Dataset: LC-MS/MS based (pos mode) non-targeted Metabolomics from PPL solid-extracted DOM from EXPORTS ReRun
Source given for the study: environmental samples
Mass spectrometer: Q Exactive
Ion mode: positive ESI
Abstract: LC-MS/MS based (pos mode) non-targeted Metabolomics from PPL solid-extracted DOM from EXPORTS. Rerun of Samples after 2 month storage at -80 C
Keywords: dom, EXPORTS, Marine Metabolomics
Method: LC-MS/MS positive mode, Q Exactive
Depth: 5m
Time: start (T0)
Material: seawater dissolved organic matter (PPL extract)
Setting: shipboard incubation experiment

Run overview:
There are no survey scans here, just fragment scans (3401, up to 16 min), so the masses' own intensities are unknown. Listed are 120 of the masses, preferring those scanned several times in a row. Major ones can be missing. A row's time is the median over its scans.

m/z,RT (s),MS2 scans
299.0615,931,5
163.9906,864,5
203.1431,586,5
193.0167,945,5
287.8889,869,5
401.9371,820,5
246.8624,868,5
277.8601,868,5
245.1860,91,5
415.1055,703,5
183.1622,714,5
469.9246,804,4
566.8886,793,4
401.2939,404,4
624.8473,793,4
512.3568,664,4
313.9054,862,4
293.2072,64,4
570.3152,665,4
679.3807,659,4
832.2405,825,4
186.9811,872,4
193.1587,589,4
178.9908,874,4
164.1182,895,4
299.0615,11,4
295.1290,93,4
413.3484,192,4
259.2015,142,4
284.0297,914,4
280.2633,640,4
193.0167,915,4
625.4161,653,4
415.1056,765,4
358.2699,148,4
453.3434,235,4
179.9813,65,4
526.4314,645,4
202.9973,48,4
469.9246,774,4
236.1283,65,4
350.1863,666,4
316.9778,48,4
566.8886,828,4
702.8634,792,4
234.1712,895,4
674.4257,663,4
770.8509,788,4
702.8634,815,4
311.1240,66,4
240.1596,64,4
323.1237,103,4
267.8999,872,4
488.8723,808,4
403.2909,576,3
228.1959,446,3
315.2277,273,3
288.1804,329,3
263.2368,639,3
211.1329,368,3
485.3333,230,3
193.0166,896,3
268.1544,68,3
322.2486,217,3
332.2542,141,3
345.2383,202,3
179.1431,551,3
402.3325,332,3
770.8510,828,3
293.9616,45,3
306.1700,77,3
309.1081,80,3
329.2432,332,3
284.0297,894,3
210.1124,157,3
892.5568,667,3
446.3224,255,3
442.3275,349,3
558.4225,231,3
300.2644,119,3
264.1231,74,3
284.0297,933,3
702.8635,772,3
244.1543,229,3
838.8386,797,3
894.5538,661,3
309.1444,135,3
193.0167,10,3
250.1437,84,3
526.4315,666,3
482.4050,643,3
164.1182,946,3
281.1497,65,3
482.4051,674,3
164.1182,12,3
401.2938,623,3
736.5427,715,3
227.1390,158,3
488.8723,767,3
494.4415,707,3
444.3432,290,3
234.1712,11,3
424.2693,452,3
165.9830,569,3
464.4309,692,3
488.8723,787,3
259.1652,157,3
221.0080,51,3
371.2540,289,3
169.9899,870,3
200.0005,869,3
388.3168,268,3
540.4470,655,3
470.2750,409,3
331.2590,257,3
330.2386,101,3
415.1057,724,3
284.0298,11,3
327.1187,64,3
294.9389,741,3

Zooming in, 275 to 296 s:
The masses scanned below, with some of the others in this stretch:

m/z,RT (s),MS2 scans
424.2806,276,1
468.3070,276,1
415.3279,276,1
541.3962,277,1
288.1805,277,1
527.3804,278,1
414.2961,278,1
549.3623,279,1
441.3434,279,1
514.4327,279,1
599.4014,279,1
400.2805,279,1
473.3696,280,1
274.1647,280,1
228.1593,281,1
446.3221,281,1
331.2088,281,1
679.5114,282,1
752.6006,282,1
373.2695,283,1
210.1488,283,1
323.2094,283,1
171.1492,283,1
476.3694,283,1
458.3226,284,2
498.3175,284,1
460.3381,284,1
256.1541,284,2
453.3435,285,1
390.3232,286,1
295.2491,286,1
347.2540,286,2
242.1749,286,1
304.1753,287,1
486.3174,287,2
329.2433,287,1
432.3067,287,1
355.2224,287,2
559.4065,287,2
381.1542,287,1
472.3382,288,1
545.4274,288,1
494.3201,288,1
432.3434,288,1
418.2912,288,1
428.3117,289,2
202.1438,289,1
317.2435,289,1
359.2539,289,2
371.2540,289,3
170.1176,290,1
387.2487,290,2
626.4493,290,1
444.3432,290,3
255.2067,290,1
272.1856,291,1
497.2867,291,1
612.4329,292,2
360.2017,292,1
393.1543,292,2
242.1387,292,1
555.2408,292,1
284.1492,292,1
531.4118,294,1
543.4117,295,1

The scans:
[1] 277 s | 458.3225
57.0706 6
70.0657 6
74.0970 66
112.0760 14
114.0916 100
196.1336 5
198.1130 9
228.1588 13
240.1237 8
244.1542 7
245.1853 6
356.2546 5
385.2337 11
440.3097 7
Ion C23H44N3O6+, likely [M+H]+ of C23H43N3O6; structure open.
Assigned peaks:
- 57.0706 C4H9+
- 70.0657 C4H8N+
- 74.0970 C4H12N+
- 112.0760 C6H10NO+
- 114.0916 C6H12NO+
- 196.1336 C11H18NO2+
- 198.1130 C10H16NO3+
- 240.1237 C12H18NO4+
- 244.1542 C12H22NO4+
- 356.2546 C18H34N3O4+ (C5H10O2 lost)
- 385.2337 C19H33N2O6+ (C4H11N lost)

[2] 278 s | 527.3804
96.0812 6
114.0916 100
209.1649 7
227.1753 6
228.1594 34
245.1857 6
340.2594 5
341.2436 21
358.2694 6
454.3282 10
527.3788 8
Ion C27H51N4O6+, likely [M+H]+ of C27H50N4O6; structure open. Likely class: Fatty Acyls.
Assigned peaks:
- 96.0812 C6H10N+
- 114.0916 C6H12NO+
- 209.1649 C12H21N2O+
- 227.1753 C12H23N2O2+
- 228.1594 C12H22NO3+
- 245.1857 C12H25N2O3+
- 340.2594 C18H34N3O3+ (C9H17NO3 lost)
- 341.2436 C18H33N2O4+ (C9H18N2O2 lost)
- 454.3282 C24H44N3O5+ (C3H7NO lost)
- 527.3788 precursor
Candidates for C27H50N4O6 [M+H]+, with the chance of each:
- 22% CCC(=O)NCCCCCC(=O)NCCCCCC(=O)NCCCCCC(=O)NCCCCCC(=O)O (in silico)
- 78% something else

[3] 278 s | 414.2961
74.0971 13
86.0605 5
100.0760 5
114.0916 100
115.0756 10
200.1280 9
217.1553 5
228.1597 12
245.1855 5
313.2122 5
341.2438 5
Ion C21H40N3O5+, likely [M+H]+ of C21H39N3O5; structure open.
Assigned peaks:
- 74.0971 C4H12N+
- 86.0605 C4H8NO+
- 100.0760 C5H10NO+
- 114.0916 C6H12NO+
- 115.0756 C6H11O2+
- 200.1280 C10H18NO3+
- 217.1553 C10H21N2O3+ (C11H19NO2 lost)
- 228.1597 C12H22NO3+ (C9H18N2O2 lost)
- 313.2122 C16H29N2O4+ (C5H11NO lost)
- 341.2438 C18H33N2O4+ (C3H7NO lost)

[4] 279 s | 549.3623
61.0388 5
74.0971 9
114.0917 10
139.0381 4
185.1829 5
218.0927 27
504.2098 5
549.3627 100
Appears at about the same time as scan 2, and the two masses fit one molecule, C27H50N4O6, as [M+H]+ there and [M+Na]+ here. The ion is then C27H50N4NaO6+.
Assigned peaks:
- 74.0971 C4H12N+
- 114.0917 C6H12NO+
- 139.0381 C5H5N3O2+•
- 218.0927 C11H12N3O2+
- 549.3627 precursor

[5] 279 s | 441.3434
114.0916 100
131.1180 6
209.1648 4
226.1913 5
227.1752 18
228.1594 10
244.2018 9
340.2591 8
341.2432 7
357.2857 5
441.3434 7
Best ion formula, uncertain: C23H45N4O4+.
Assigned peaks:
- 114.0916 C6H12NO+
- 131.1180 C6H15N2O+
- 209.1648 C12H21N2O+
- 226.1913 C12H24N3O+
- 227.1752 C12H23N2O2+
- 228.1594 C12H22NO3+
- 244.2018 C12H26N3O2+ (C11H19NO2 lost)
- 441.3434 precursor

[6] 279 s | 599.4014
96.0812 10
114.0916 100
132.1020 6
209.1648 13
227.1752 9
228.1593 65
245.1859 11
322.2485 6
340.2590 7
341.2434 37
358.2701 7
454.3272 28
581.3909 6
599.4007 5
Tentatively O=C(O)CCCCCNC(=O)CCCCCNC(=O)CCCCCNC(=O)CCCCCNC(=O)CCCCC(=O)O (C30H54N4O8, [M+H]+). Likely class: Fatty Acyls.
Assigned peaks:
- 96.0812 C6H10N+
- 114.0916 C6H12NO+
- 132.1020 C6H14NO2+
- 209.1648 C12H21N2O+
- 227.1752 C12H23N2O2+
- 228.1593 C12H22NO3+
- 245.1859 C12H25N2O3+
- 341.2434 C18H33N2O4+
- 358.2701 C18H36N3O4+
- 581.3909 C30H53N4O7+ (H2O lost)
- 599.4007 precursor
Candidates for C30H54N4O8 [M+H]+, with the chance of each:
- 52% O=C(O)CCCCCNC(=O)CCCCCNC(=O)CCCCCNC(=O)CCCCCNC(=O)CCCCC(=O)O
- 48% something else

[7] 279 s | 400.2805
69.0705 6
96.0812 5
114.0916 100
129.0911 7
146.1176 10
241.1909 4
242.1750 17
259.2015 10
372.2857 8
Composition C20H38N3O5+; not identified further.
Assigned peaks:
- 69.0705 C5H9+
- 96.0812 C6H10N+
- 114.0916 C6H12NO+
- 129.0911 C7H13O2+
- 146.1176 C7H16NO2+
- 241.1909 C13H25N2O2+ (C7H13NO3 lost)
- 242.1750 C13H24NO3+ (C7H14N2O2 lost)
- 259.2015 C13H27N2O3+ (C7H11NO2 lost)
- 372.2857 C19H38N3O4+ (CO lost)

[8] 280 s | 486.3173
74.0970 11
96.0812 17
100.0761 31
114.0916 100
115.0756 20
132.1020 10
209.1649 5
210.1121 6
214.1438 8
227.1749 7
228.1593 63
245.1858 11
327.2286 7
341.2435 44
Composition C24H44N3O7+; not identified further. Likely class: Carboxylic acids and derivatives. Possibly formed in the source.
Assigned peaks:
- 74.0970 C4H12N+
- 96.0812 C6H10N+
- 100.0761 C5H10NO+
- 114.0916 C6H12NO+
- 115.0756 C6H11O2+
- 132.1020 C6H14NO2+
- 209.1649 C12H21N2O+
- 210.1121 C11H16NO3+
- 214.1438 C11H20NO3+
- 228.1593 C12H22NO3+
- 245.1858 C12H25N2O3+
- 327.2286 C17H31N2O4+ (C7H13NO3 lost)
- 341.2435 C18H33N2O4+ (C6H11NO3 lost)

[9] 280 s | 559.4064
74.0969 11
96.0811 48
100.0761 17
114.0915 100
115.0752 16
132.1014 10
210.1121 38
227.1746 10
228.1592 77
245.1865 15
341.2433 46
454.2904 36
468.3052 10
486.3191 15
Ion C28H55N4O7+, likely [M+NH4]+ of C28H51N3O7; structure open.
Assigned peaks:
- 74.0969 C4H12N+
- 96.0811 C6H10N+
- 100.0761 C5H10NO+
- 114.0915 C6H12NO+
- 115.0752 C6H11O2+
- 132.1014 C6H14NO2+
- 228.1592 C12H22NO3+
- 245.1865 C12H25N2O3+
- 341.2433 C18H33N2O4+
- 486.3191 C24H44N3O7+ (C4H11N lost)

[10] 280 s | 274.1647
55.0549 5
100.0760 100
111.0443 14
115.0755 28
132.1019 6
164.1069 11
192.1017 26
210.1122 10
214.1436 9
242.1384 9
Ion C13H24NO5+, likely [M+H]+ of C13H23NO5; structure open. Likely class: Fatty Acyls.
Assigned peaks:
- 55.0549 C4H7+
- 100.0760 C5H10NO+ (C8H14O4 lost)
- 111.0443 C6H7O2+ (C7H17NO3 lost)
- 115.0755 C6H11O2+ (C7H13NO3 lost)
- 132.1019 C6H14NO2+ (C7H10O3 lost)
- 164.1069 C10H14NO+
- 192.1017 C11H14NO2+
- 210.1122 C11H16NO3+
- 214.1436 C11H20NO3+ (C2H4O2 lost)
- 242.1384 C12H20NO4+ (CH4O lost)

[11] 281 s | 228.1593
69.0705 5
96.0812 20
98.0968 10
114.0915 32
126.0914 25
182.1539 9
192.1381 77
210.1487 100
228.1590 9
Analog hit: swainsonine | OC1CN2CCCC(O)C2C1O | [M+H]+ | delta +54.0470 | +C4H6. 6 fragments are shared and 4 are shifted. Likely C12H21NO3, observed as [M+H]+. The formula is firmer than the structure.
Assigned peaks:
- 69.0705 C5H9+ (C7H13NO3 lost)
- 96.0812 C6H10N+ (C6H12O3 lost)
- 114.0915 C6H12NO+ (C6H10O2 lost)
- 182.1539 C11H20NO+ (CH2O2 lost)
- 192.1381 C12H18NO+ (2 H2O lost)
- 210.1487 C12H20NO2+ (H2O lost)
- 228.1590 precursor

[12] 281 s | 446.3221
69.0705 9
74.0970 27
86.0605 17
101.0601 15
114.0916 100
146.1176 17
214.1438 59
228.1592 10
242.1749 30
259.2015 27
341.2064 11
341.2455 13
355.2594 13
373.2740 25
Composition C22H44N3O6+; not identified further. Another ion of the same compound would help confirm this.
Assigned peaks:
- 69.0705 C5H9+
- 74.0970 C4H12N+
- 86.0605 C4H8NO+
- 101.0601 C5H9O2+
- 114.0916 C6H12NO+
- 146.1176 C7H16NO2+
- 214.1438 C11H20NO3+
- 228.1592 C12H22NO3+
- 242.1749 C13H24NO3+
- 259.2015 C13H27N2O3+ (C9H17NO3 lost)
- 341.2455 C18H33N2O4+ (C4H11NO2 lost)
- 355.2594 C19H35N2O4+ (C3H9NO2 lost)
- 373.2740 C22H35N3O2+•

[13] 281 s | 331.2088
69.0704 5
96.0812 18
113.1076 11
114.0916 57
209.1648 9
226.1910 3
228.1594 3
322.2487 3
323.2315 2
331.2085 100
Best ion formula, uncertain: C15H32NaO6+. Another ion of the same compound would help confirm this.

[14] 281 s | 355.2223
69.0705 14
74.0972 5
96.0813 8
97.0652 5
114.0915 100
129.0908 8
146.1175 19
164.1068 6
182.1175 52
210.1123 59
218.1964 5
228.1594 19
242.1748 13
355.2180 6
Composition C18H31N2O5+; not identified further. This scan alone may not settle the call.
Assigned peaks:
- 69.0705 C5H9+
- 74.0972 C4H12N+
- 96.0813 C6H10N+
- 97.0652 C6H9O+
- 114.0915 C6H12NO+
- 129.0908 C7H13O2+
- 146.1175 C7H16NO2+
- 164.1068 C10H14NO+ (C8H17NO4 lost)
- 182.1175 C10H16NO2+ (C8H15NO3 lost)
- 210.1123 C11H16NO3+ (C7H15NO2 lost)
- 228.1594 C12H22NO3+ (C6H9NO2 lost)
- 242.1748 C13H24NO3+ (C5H7NO2 lost)
Candidates, with the chance of each:
- 13% O=C(O)CCCCC(=O)NCCCCCCNC(=O)CCCCC(=O)O as [M+H-H2O]+
- 4% O=C1CCCCC(=O)OC(=O)CCCCC(=O)NCCCCCCN1 as [M+H]+ (in silico)
- 83% something else

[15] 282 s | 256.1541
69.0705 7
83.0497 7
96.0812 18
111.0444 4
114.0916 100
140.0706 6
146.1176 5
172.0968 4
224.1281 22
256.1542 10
Composition C13H22NO4+; not identified further.
Assigned peaks:
- 69.0705 C5H9+ (C8H13NO4 lost)
- 83.0497 C5H7O+ (C8H15NO3 lost)
- 96.0812 C6H10N+ (C7H12O4 lost)
- 111.0444 C6H7O2+ (C7H15NO2 lost)
- 114.0916 C6H12NO+ (C7H10O3 lost)
- 140.0706 C7H10NO2+ (C6H12O2 lost)
- 146.1176 C7H16NO2+ (C6H6O2 lost)
- 172.0968 C8H14NO3+ (C5H8O lost)
- 224.1281 C12H18NO3+ (CH4O lost)
- 256.1542 precursor

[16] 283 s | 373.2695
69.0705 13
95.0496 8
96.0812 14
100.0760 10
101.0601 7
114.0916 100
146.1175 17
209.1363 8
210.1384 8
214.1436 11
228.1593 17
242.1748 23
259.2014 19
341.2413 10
Composition C19H37N2O5+; not identified further. Likely class: Fatty Acyls.
Assigned peaks:
- 69.0705 C5H9+
- 95.0496 C6H7O+
- 96.0812 C6H10N+
- 100.0760 C5H10NO+
- 101.0601 C5H9O2+
- 114.0916 C6H12NO+
- 146.1175 C7H16NO2+
- 214.1436 C11H20NO3+ (C8H17NO2 lost)
- 228.1593 C12H22NO3+ (C7H15NO2 lost)
- 242.1748 C13H24NO3+ (C6H13NO2 lost)
- 259.2014 C13H27N2O3+ (C6H10O2 lost)

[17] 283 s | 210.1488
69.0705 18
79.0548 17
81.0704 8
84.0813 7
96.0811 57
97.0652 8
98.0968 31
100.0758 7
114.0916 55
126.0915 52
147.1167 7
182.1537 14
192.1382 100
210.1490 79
Composition C12H20NO2+; not identified further.
Assigned peaks:
- 69.0705 C5H9+ (C7H11NO2 lost)
- 79.0548 C6H7+ (C6H13NO2 lost)
- 81.0704 C6H9+ (C6H11NO2 lost)
- 84.0813 C5H10N+ (C7H10O2 lost)
- 96.0811 C6H10N+ (C6H10O2 lost)
- 97.0652 C6H9O+ (C6H11NO lost)
- 98.0968 C6H12N+ (C6H8O2 lost)
- 100.0758 C5H10NO+ (C7H10O lost)
- 114.0916 C6H12NO+ (C6H8O lost)
- 126.0915 C7H12NO+ (C5H8O lost)
- 147.1167 C11H15+ (CH5NO2 lost)
- 182.1537 C11H20NO+ (CO lost)
- 192.1382 C12H18NO+ (H2O lost)
- 210.1490 precursor

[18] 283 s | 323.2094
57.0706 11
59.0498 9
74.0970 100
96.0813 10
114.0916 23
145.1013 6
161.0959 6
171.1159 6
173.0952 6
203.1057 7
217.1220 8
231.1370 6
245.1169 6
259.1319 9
Fragments with one fitting formula: 145.1013 C11H13+, 114.0916 C6H12NO+, 96.0813 C6H10N+, 74.0970 C4H12N+, 59.0498 C3H7O+.

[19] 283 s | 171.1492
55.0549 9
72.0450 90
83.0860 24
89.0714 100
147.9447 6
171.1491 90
Ion C9H19N2O+, likely [M+H]+ of C9H18N2O; structure open.
Assigned peaks:
- 55.0549 C4H7+ (C5H12N2O lost)
- 72.0450 C3H6NO+ (C6H13N lost)
- 83.0860 C6H11+ (C3H8N2O lost)
- 89.0714 C3H9N2O+ (C6H10 lost)
- 171.1491 precursor
Candidates for C9H18N2O [M+H]+, with the chance of each:
- 14% 3-Cyclohexyl-1,1-dimethylurea, CN(C)C(=O)NC1CCCCC1
- 86% something else

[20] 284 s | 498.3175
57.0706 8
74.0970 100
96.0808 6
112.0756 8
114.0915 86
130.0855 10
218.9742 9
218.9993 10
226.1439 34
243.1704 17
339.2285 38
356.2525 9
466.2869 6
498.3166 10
Best ion formula, uncertain: C25H44N3O7+.
Assigned peaks:
- 57.0706 C4H9+
- 74.0970 C4H12N+
- 96.0808 C6H10N+
- 112.0756 C6H10NO+
- 114.0915 C6H12NO+
- 226.1439 C12H20NO3+
- 243.1704 C12H23N2O3+
- 339.2285 C18H31N2O4+ (C7H13NO3 lost)
- 498.3166 precursor

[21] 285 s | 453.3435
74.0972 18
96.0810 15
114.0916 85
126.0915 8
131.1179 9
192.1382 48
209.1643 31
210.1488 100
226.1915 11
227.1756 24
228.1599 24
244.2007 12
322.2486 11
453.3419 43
Composition C24H45N4O4+; not identified further.
Assigned peaks:
- 74.0972 C4H12N+
- 96.0810 C6H10N+
- 114.0916 C6H12NO+
- 126.0915 C7H12NO+
- 131.1179 C6H15N2O+
- 192.1382 C12H18NO+
- 210.1488 C12H20NO2+
- 226.1915 C12H24N3O+
- 227.1756 C12H23N2O2+
- 228.1599 C12H22NO3+
- 453.3419 precursor

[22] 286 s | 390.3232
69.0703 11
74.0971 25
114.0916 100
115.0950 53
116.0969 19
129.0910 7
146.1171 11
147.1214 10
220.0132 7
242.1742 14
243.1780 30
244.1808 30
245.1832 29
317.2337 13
Fragments with one fitting formula: 129.0910 C7H13O2+, 114.0916 C6H12NO+, 74.0971 C4H12N+, 69.0703 C5H9+.

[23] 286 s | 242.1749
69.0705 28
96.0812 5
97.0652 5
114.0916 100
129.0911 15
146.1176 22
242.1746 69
Composition C13H24NO3+; not identified further. Possibly formed in the source.
Assigned peaks:
- 69.0705 C5H9+ (C8H15NO3 lost)
- 96.0812 C6H10N+ (C7H14O3 lost)
- 97.0652 C6H9O+ (C7H15NO2 lost)
- 114.0916 C6H12NO+ (C7H12O2 lost)
- 129.0911 C7H13O2+ (C6H11NO lost)
- 146.1176 C7H16NO2+ (C6H8O lost)
- 242.1746 precursor

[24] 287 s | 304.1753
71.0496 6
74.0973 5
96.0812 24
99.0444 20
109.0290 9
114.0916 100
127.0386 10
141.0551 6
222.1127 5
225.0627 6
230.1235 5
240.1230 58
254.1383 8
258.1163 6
Ion C14H26NO6+, likely [M+H]+ of C14H25NO6; structure open. Likely class: Fatty Acyls.
Assigned peaks:
- 71.0496 C4H7O+
- 74.0973 C4H12N+
- 96.0812 C6H10N+
- 99.0444 C5H7O2+
- 109.0290 C6H5O2+
- 114.0916 C6H12NO+ (C8H14O5 lost)
- 127.0386 C6H7O3+ (C8H19NO3 lost)
- 141.0551 C7H9O3+ (C7H17NO3 lost)
- 222.1127 C12H16NO3+
- 240.1230 C12H18NO4+

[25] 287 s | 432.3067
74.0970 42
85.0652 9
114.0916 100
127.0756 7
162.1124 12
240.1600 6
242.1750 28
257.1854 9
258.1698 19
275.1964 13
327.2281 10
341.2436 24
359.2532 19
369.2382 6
Best ion formula, uncertain: C21H42N3O6+. This scan alone may not settle the call.
Assigned peaks:
- 74.0970 C4H12N+
- 85.0652 C5H9O+
- 114.0916 C6H12NO+
- 127.0756 C7H11O2+
- 162.1124 C7H16NO3+
- 240.1600 C13H22NO3+ (C8H20N2O3 lost)
- 242.1750 C13H24NO3+ (C8H18N2O3 lost)
- 258.1698 C13H24NO4+ (C8H18N2O2 lost)
- 275.1964 C13H27N2O4+ (C8H15NO2 lost)
- 327.2281 C17H31N2O4+ (C4H11NO2 lost)
- 341.2436 C18H33N2O4+ (C3H9NO2 lost)
- 369.2382 C19H33N2O5+

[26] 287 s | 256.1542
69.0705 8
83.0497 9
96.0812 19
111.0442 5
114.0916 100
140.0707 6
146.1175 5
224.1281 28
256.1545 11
Composition C13H22NO4+; not identified further.
Assigned peaks:
- 69.0705 C5H9+ (C8H13NO4 lost)
- 83.0497 C5H7O+ (C8H15NO3 lost)
- 96.0812 C6H10N+ (C7H12O4 lost)
- 111.0442 C6H7O2+ (C7H15NO2 lost)
- 114.0916 C6H12NO+ (C7H10O3 lost)
- 140.0707 C7H10NO2+ (C6H12O2 lost)
- 146.1175 C7H16NO2+ (C6H6O2 lost)
- 224.1281 C12H18NO3+ (CH4O lost)
- 256.1545 precursor

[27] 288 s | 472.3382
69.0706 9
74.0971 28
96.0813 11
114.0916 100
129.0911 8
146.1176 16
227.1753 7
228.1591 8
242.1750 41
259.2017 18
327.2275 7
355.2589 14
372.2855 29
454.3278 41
Ion C24H46N3O6+, likely [M+H]+ of C24H45N3O6; structure open.
Assigned peaks:
- 69.0706 C5H9+
- 74.0971 C4H12N+
- 96.0813 C6H10N+
- 114.0916 C6H12NO+
- 129.0911 C7H13O2+
- 146.1176 C7H16NO2+
- 227.1753 C12H23N2O2+
- 228.1591 C12H22NO3+
- 242.1750 C13H24NO3+
- 259.2017 C13H27N2O3+
- 372.2855 C19H38N3O4+ (C5H8O2 lost)
- 454.3278 C24H44N3O5+ (H2O lost)

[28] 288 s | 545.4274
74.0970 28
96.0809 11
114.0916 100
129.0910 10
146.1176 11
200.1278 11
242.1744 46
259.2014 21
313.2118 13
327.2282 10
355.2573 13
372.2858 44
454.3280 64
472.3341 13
Fragments with one fitting formula: 146.1176 C7H16NO2+, 129.0910 C7H13O2+, 114.0916 C6H12NO+, 96.0809 C6H10N+, 74.0970 C4H12N+.

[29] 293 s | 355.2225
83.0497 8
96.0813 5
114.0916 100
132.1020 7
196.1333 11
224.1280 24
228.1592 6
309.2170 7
Composition C18H31N2O5+; not identified further. Likely class: Fatty Acyls.
Assigned peaks:
- 83.0497 C5H7O+
- 96.0813 C6H10N+
- 114.0916 C6H12NO+
- 132.1020 C6H14NO2+
- 196.1333 C11H18NO2+ (C7H13NO3 lost)
- 224.1280 C12H18NO3+ (C6H13NO2 lost)
- 228.1592 C12H22NO3+ (C6H9NO2 lost)

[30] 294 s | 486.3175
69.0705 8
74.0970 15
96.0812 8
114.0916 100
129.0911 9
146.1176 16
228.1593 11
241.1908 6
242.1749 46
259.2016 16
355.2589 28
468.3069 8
Ion C24H44N3O7+, likely [M+H]+ of C24H43N3O7; structure open. Likely class: Fatty Acyls.
Assigned peaks:
- 69.0705 C5H9+
- 74.0970 C4H12N+
- 96.0812 C6H10N+
- 114.0916 C6H12NO+
- 129.0911 C7H13O2+
- 146.1176 C7H16NO2+
- 228.1593 C12H22NO3+
- 241.1908 C13H25N2O2+
- 242.1749 C13H24NO3+
- 259.2016 C13H27N2O3+
- 355.2589 C19H35N2O4+ (C5H9NO3 lost)
- 468.3069 C24H42N3O6+ (H2O lost)
Candidates for C24H43N3O7 [M+H]+, with the chance of each:
- 16% COC(=O)CCCCCNC(=O)CCCCCNC(=O)CCCCCNC(=O)CCCC(=O)O (in silico)
- 5% O=C(O)CCCCCNC(=O)CCCCCNC(=O)CCCCCNC(=O)CCCCC(=O)O
- 79% something else

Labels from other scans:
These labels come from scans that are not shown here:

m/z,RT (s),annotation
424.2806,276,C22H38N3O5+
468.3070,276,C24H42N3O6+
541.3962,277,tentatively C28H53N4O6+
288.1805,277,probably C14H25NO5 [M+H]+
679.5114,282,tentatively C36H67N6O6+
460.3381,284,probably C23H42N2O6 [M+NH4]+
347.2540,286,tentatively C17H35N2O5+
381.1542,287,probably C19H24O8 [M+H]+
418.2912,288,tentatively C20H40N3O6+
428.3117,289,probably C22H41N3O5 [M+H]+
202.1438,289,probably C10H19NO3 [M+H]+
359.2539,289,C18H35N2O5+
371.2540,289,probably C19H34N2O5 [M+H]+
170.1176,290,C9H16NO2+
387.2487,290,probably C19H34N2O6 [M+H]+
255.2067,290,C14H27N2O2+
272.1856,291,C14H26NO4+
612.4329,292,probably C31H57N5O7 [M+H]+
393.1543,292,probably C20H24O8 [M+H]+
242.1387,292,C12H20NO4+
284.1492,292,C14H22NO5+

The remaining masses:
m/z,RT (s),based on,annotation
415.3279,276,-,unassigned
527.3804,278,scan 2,probably C27H50N4O6 [M+H]+
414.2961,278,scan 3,probably C21H39N3O5 [M+H]+
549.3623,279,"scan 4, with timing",probably [M+Na]+ of the molecule that gives 527.3804 (C27H50N4O6)
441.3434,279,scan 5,tentatively C23H45N4O4+
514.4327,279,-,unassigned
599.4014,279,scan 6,"tentatively O=C(O)CCCCCNC(=O)CCCCCNC(=O)CCCCCNC(=O)CCCCCNC(=O)CCCCC(=O)O, C30H54N4O8 [M+H]+, usually a lab contaminant"
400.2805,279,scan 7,C20H38N3O5+
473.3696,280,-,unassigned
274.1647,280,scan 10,probably C13H23NO5 [M+H]+
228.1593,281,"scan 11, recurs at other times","probably C12H21NO3 [M+H]+ (perhaps background, or a peak's tail)"
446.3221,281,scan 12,probably C22H44N3O6+
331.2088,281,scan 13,tentatively C15H32NaO6+
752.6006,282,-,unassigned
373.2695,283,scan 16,C19H37N2O5+
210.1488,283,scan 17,C12H20NO2+
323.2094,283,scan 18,unassigned
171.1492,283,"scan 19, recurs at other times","probably C9H18N2O [M+H]+ (perhaps background, or a peak's tail)"
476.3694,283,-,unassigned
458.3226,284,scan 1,probably C23H43N3O6 [M+H]+
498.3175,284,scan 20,tentatively C25H44N3O7+
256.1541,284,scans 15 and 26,C13H22NO4+
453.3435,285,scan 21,C24H45N4O4+
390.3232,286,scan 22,unassigned
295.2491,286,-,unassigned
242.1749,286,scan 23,C13H24NO3+
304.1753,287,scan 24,probably C14H25NO6 [M+H]+
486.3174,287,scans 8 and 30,probably C24H43N3O7 [M+H]+
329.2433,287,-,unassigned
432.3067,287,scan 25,tentatively C21H42N3O6+
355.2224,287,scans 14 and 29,probably C18H31N2O5+
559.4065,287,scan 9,probably C28H51N3O7 [M+NH4]+
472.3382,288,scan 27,probably C24H45N3O6 [M+H]+
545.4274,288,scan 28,unassigned
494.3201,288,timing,probably [M+Na]+ of the molecule that gives 472.3382 (C24H45N3O6)
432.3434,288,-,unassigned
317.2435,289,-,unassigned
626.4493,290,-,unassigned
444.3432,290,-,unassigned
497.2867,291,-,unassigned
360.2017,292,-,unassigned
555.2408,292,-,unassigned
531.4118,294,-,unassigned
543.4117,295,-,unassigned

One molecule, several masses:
- At 278 s, 2 masses probably come from one molecule, C27H50N4O6: 527.3804 [M+H]+ and 549.3623 [M+Na]+.
- At 288 s, 2 masses probably come from one molecule, C24H45N3O6: 472.3382 [M+H]+ and 494.3201 [M+Na]+.